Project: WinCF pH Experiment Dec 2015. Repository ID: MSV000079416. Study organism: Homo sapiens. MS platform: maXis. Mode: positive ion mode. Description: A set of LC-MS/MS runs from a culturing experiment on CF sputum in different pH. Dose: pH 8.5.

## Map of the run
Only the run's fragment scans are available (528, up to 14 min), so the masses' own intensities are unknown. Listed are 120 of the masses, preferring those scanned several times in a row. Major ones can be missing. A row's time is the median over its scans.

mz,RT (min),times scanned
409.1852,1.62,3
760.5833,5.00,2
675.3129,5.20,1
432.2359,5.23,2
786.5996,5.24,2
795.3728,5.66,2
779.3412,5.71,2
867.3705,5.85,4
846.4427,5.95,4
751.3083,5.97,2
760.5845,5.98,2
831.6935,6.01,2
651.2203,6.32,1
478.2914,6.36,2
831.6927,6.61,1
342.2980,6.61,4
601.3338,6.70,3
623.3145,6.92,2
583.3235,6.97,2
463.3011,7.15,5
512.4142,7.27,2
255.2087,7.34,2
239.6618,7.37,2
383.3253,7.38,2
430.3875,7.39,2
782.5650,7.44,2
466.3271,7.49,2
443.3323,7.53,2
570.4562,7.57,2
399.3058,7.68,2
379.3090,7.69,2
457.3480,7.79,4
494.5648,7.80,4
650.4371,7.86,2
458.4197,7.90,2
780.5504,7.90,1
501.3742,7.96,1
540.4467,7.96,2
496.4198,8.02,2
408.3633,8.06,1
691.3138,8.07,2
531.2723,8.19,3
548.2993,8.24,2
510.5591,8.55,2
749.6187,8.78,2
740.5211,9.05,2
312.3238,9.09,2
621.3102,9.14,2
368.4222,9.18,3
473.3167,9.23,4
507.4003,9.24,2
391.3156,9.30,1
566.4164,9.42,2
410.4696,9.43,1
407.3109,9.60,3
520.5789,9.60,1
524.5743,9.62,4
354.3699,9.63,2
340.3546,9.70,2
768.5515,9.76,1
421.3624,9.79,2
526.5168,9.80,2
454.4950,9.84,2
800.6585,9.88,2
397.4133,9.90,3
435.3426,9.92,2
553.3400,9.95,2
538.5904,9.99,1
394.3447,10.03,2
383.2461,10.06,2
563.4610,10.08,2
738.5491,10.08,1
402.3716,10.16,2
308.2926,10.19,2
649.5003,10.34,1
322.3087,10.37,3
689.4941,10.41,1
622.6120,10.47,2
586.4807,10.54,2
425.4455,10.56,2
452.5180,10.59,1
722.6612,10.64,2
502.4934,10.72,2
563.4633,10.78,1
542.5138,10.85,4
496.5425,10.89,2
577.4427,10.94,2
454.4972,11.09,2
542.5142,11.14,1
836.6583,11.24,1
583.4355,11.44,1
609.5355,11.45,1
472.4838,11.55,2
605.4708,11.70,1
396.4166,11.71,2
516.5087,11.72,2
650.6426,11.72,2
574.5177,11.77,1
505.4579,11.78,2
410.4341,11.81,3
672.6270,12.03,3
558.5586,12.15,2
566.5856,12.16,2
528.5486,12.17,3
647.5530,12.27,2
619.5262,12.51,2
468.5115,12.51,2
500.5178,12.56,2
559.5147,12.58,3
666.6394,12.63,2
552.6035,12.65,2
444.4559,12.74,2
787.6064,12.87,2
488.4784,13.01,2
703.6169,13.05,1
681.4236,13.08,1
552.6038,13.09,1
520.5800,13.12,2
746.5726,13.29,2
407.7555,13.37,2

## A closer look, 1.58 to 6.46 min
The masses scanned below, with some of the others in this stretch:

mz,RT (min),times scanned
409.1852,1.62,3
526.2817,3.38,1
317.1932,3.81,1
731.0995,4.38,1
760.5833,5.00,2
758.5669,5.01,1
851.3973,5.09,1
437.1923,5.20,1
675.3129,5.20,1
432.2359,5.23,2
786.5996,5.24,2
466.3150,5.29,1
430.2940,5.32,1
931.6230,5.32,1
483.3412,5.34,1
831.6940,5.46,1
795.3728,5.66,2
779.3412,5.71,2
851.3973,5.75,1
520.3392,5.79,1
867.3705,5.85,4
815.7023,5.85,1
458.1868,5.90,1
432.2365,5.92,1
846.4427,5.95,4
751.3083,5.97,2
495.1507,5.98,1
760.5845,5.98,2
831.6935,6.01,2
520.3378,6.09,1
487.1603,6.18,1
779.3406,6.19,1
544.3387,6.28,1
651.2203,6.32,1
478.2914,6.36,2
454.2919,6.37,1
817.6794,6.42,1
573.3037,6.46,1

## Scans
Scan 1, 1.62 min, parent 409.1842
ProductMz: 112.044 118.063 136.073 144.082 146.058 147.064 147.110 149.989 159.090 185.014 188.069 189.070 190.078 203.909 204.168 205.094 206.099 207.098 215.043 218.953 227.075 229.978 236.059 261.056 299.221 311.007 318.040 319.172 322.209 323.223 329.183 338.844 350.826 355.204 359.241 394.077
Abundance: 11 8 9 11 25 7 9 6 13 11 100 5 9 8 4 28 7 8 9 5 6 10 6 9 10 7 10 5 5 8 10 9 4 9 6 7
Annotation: Likely formula C22H24N4O4 ([M+H]+, ion C22H25N4O4+). Estimated probability 0.94.
Annotated peaks:
188.069 C11H10NO2+
215.043 C11H7N2O3+

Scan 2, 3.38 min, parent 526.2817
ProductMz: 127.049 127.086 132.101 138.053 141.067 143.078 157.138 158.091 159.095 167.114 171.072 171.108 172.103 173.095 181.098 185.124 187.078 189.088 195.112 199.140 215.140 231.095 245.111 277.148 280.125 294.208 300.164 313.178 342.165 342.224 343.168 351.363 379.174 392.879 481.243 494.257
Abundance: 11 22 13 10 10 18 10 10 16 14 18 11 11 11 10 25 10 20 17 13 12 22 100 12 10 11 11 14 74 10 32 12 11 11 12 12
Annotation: Mass differences fit CH4O to 494.257. By mass alone: 127.049 C5H7N2O2+. Formula: undetermined. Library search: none.

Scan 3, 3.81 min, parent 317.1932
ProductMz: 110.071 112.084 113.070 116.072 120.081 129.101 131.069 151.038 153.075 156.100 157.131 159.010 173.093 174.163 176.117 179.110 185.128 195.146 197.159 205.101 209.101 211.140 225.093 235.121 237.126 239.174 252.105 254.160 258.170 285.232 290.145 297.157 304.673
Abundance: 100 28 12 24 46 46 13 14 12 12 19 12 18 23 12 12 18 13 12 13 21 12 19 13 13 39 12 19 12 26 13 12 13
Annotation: By mass alone: 120.081 C8H10N+, 113.070 C5H9N2O+. Formula: undetermined. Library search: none.

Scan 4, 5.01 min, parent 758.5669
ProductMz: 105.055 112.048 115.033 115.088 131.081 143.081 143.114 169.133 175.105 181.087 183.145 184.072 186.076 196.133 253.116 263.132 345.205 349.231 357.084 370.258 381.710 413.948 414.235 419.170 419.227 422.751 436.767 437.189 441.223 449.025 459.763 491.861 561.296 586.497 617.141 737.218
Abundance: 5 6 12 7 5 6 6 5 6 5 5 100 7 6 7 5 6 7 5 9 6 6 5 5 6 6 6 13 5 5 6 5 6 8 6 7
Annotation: Fragments are those of a phosphatidylcholine. Mass fits PC 34:2, C42H80NO8P, as [M+H]+.
Annotated peaks:
105.055 C4H9O3+
196.133 C11H18NO2+
370.258 C20H36NO5+
586.497 C34H69NO4P+

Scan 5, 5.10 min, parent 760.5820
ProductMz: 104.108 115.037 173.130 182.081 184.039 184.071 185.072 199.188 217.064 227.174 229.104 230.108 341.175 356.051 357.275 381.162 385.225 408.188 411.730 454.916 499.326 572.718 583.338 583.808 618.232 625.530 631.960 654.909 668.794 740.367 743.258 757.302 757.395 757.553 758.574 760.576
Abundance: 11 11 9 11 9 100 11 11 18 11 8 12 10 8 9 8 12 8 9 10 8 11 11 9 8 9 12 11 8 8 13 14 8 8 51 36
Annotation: PC 34:1, C42H82NO8P, [M+H]+; phosphatidylcholine by its class-specific fragments.
Annotated peaks:
104.108 C5H14NO+
182.081 C9H12NO3+
184.039 C11H6NO2+
217.064 C16H9O+
341.175 C21H25O4+
357.275 C24H37O2+
625.530 C38H74O4P+

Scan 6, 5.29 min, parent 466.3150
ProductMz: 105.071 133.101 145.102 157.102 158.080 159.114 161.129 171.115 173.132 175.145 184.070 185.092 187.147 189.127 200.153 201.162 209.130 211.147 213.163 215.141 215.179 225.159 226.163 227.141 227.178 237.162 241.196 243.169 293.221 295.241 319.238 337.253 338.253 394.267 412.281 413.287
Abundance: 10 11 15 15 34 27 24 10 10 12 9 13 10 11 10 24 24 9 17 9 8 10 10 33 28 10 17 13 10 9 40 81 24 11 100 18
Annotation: Ion formula C26H44NO6+; adduct and structure open. Estimated probability 1.00. Class: Steroids and steroid derivatives. Possibly formed in the source.
Annotated peaks:
133.101 C10H13+
158.080 C7H12NO3+
171.115 C13H15+
173.132 C13H17+
187.147 C14H19+
189.127 C13H17O+
201.162 C15H21+
211.147 C16H19+
213.163 C16H21+
215.141 C15H19O+
215.179 C16H23+
227.141 C16H19O+
227.178 C17H23+
237.162 C18H21+
241.196 C18H25+
337.253 C24H33O+
338.253 C16H36NO6+
394.267 C23H38O5+•

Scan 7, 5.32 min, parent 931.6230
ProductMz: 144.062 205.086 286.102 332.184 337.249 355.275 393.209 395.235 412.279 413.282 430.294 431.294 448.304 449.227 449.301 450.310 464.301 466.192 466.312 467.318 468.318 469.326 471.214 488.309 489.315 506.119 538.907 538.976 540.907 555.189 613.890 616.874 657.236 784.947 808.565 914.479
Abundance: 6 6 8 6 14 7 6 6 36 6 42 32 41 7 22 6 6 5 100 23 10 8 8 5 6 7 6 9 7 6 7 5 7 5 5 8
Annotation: Ion formula C52H87N2O12+; adduct and structure open. Estimated probability 1.00.
Annotated peaks:
205.086 C12H13O3+
332.184 C19H26NO4+
355.275 C23H35N2O+
393.209 C18H33O9+
430.294 C26H40NO4+
431.294 C30H39O2+
448.304 C26H42NO5+
464.301 C26H42NO6+
466.192 C19H32NO12+
808.565 C49H78NO8+

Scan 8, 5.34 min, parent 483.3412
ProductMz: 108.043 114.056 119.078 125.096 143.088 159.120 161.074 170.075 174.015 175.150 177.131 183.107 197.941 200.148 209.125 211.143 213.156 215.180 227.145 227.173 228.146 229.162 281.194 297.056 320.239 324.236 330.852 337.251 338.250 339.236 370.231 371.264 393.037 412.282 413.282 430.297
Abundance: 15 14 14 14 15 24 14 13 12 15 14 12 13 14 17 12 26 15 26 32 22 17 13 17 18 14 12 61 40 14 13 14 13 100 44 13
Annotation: [M+NH4]+ of C26H43NO6; a weak lead is glycocholic acid, CC(CCC(=O)NCC(=O)O)C1CCC2C3C(O)CC4CC(O)CCC4(C)C3CC(O)C12C or something close to it.

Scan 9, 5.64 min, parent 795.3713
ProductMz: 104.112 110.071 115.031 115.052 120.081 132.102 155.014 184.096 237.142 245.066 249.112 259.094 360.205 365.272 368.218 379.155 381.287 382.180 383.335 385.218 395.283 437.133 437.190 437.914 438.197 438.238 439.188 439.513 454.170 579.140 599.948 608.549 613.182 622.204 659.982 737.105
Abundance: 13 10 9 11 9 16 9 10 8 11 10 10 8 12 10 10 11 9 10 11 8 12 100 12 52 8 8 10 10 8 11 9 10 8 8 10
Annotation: By mass alone: 132.102 C6H14NO2+, 120.081 C8H10N+. Formula: undetermined. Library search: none.

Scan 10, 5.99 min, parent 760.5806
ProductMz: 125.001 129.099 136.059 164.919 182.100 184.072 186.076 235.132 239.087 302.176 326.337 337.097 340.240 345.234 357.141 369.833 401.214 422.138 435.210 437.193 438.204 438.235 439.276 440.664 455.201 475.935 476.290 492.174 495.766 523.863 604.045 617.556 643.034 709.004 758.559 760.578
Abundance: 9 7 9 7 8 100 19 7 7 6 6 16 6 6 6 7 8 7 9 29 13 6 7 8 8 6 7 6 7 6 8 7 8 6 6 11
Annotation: [M+H]+ of PC 34:1, C42H82NO8P (rule-based lipid annotation).
Annotated peaks:
136.059 C4H10NO4+
235.132 C14H19O3+
435.210 C20H36O8P+
760.578 precursor

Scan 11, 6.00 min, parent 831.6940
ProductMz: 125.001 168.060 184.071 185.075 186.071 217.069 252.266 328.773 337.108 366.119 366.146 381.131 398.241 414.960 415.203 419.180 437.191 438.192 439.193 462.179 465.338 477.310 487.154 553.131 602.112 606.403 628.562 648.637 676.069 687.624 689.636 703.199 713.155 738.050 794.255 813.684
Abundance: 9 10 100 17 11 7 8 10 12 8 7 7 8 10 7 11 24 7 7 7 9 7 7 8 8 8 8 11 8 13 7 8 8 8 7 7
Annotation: Ion formula probably C47H96N2O7P+. This scan alone may not settle the call.

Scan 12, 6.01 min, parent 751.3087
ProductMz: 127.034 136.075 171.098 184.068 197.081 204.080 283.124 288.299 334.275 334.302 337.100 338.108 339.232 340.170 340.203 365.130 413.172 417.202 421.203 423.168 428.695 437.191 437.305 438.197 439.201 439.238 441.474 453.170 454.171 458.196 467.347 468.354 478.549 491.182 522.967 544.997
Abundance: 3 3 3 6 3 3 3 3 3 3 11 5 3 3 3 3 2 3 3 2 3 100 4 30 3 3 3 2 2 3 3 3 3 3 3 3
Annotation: Formula: undetermined. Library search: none.

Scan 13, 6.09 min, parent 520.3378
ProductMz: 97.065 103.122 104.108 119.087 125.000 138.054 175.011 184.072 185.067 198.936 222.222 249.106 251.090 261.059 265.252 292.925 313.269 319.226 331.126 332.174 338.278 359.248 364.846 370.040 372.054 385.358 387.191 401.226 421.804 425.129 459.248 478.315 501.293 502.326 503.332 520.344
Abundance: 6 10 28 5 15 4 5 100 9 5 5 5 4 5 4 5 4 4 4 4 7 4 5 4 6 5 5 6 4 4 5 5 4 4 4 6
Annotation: [M+H]+ of LPC 18:2, C26H50NO7P (rule-based lipid annotation).
Annotated peaks:
97.065 C6H9O+
125.000 C2H6O4P+
138.054 C7H8NO2+
222.222 C15H28N+
265.252 C18H33O+

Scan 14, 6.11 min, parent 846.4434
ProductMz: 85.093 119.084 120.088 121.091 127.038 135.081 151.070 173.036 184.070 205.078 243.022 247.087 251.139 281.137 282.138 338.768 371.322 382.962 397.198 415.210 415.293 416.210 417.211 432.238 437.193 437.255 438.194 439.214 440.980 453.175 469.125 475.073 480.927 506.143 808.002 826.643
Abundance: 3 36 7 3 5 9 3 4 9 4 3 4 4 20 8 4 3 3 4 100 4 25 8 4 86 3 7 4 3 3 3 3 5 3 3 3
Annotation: Ion formula probably C48H64NO12+. Another ion of the same compound would help confirm this. Estimated probability 0.59.
Annotated peaks:
119.084 C9H11+
127.038 C6H7O3+
135.081 C9H11O+
281.137 C15H21O5+
415.210 C24H31O6+
416.210 C16H34NO11+
417.211 C20H33O9+
432.238 C24H34NO6+
437.193 C26H29O6+

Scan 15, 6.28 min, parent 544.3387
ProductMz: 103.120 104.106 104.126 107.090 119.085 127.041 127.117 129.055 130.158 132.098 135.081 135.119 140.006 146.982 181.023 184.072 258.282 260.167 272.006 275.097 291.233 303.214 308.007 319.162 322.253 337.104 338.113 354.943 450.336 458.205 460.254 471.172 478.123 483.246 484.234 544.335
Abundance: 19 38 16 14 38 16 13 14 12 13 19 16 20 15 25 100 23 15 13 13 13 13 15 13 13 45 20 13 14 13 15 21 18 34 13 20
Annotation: Ion formula probably C28H51NO7P+.

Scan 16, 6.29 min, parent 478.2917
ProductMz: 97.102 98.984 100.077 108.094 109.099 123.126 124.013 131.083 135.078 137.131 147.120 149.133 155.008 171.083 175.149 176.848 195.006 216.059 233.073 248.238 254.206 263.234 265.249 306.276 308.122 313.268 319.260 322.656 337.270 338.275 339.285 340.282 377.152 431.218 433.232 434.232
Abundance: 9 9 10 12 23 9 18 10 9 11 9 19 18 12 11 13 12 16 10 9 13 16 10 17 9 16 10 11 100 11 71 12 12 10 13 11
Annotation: Ion formula C23H45NO7P+; adduct and structure open. This scan alone may not settle the call.

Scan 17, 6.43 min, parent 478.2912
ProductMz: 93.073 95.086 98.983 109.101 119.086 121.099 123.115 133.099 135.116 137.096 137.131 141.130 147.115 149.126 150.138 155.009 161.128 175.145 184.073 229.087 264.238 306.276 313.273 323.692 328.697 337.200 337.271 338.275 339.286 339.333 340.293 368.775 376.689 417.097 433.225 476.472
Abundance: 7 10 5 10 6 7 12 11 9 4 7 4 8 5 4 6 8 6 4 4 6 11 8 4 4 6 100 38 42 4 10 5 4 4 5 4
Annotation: Level 3: LPE 18:2 | C23H44NO7P | [M+H]+.
Annotated peaks:
95.086 C7H11+
98.983 H4O4P+
109.101 C8H13+
119.086 C9H11+
135.116 C10H15+
137.096 C9H13O+
155.009 C3H8O5P+
229.087 C14H13O3+
313.273 C19H37O3+
337.271 C21H37O3+
339.286 C21H39O3+

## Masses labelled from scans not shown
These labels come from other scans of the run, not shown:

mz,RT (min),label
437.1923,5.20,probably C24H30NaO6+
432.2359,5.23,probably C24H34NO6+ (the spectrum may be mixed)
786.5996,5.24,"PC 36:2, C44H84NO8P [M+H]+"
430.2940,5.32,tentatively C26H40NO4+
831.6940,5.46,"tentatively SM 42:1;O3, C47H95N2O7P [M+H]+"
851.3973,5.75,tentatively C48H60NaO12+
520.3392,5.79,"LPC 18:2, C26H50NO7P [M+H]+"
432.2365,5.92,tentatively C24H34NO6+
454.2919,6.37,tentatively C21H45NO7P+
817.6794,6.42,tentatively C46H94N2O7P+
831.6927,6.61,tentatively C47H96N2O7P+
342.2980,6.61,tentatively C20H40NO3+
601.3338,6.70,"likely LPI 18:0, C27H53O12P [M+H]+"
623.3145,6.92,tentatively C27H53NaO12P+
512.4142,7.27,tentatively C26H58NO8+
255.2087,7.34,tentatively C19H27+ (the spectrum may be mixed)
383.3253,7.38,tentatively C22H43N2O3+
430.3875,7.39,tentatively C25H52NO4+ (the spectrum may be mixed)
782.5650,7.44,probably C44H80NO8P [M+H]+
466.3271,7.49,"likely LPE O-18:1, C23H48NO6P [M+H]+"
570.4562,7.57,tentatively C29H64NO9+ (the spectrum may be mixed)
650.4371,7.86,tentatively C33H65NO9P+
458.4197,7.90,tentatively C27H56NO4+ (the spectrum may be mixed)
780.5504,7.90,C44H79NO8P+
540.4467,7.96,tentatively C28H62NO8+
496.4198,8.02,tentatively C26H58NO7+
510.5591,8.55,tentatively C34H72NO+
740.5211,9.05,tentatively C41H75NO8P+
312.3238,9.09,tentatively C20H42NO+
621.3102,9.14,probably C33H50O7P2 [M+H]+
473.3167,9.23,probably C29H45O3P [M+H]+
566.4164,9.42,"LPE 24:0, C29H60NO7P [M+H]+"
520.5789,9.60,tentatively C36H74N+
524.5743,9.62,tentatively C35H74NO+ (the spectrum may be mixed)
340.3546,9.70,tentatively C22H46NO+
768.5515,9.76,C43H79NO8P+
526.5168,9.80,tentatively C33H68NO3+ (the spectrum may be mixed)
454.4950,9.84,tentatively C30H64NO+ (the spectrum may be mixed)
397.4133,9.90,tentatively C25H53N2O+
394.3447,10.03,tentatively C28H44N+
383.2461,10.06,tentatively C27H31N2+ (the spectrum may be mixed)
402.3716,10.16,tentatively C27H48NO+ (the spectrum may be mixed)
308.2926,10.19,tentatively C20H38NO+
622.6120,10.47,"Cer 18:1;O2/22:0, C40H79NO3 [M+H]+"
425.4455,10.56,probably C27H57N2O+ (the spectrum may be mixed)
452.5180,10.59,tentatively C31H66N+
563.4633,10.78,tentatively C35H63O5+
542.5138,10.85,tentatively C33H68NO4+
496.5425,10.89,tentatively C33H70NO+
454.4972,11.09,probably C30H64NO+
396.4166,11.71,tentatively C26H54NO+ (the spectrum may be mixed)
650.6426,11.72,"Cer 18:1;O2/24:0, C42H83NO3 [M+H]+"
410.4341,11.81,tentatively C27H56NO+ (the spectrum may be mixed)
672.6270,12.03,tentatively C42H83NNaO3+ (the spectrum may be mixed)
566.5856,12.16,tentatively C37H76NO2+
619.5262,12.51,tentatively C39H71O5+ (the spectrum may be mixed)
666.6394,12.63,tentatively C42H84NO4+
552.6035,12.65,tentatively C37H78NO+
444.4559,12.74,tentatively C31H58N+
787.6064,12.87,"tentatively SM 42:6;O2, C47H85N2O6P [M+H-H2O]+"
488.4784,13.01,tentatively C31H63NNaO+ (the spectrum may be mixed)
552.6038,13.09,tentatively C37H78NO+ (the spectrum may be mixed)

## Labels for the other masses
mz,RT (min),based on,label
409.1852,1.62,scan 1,probably C22H24N4O4 [M+H]+
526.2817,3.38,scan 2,unknown
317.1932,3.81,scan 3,unknown
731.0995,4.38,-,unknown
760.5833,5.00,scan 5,"PC 34:1, C42H82NO8P [M+H]+"
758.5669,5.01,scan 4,"PC 34:2, C42H80NO8P [M+H]+"
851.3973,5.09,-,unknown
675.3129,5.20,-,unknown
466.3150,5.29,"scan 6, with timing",probably [M+H]+ of the molecule that gives 483.3412 (tentatively glycocholic acid or an isomer)
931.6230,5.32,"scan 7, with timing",probably [2M+H]+ of the molecule that gives 483.3412 (tentatively glycocholic acid or an isomer)
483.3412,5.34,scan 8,"tentatively glycocholic acid or an isomer, C26H43NO6 [M+NH4]+"
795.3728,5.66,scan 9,unknown
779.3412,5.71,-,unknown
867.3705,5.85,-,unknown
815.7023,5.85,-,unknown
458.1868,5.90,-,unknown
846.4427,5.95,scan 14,tentatively C48H64NO12+
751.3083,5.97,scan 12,unknown
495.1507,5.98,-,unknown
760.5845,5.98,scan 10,"PC 34:1, C42H82NO8P [M+H]+"
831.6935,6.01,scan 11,tentatively C47H96N2O7P+
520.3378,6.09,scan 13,"LPC 18:2, C26H50NO7P [M+H]+"
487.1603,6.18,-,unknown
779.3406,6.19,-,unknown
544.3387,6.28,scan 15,tentatively C28H51NO7P+
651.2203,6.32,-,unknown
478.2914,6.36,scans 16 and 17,"LPE 18:2, C23H44NO7P [M+H]+"
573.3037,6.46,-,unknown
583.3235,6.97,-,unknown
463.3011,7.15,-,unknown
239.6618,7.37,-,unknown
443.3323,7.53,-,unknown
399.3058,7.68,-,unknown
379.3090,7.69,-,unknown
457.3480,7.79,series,"likely a PEG-type polymer or detergent, in a series 44.026 Da apart in neutral mass"
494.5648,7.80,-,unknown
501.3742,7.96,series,"likely a PEG-type polymer or detergent, in a series 44.026 Da apart in neutral mass"
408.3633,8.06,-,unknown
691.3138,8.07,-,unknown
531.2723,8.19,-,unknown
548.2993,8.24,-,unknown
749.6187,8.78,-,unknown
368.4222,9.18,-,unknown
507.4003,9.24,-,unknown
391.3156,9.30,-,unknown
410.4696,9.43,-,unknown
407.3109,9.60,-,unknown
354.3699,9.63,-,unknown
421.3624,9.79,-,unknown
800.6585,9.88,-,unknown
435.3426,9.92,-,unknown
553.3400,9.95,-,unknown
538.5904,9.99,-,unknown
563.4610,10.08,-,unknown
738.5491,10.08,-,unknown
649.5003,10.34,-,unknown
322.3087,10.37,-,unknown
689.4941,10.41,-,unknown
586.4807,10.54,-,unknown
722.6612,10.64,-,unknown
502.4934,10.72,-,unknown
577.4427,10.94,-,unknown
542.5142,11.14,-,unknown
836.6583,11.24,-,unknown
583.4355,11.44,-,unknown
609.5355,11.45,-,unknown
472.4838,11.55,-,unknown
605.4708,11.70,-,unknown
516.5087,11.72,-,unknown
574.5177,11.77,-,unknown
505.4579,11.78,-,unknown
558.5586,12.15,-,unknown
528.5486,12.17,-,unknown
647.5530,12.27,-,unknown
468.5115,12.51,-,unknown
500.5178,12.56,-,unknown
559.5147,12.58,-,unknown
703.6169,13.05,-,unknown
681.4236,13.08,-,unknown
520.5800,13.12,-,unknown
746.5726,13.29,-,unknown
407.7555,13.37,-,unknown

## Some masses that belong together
- At 5.34 min, 3 masses probably come from one molecule, tentatively glycocholic acid or an isomer (C26H43NO6): 483.3412 [M+NH4]+, 466.3150 [M+H]+ and 931.6230 [2M+H]+.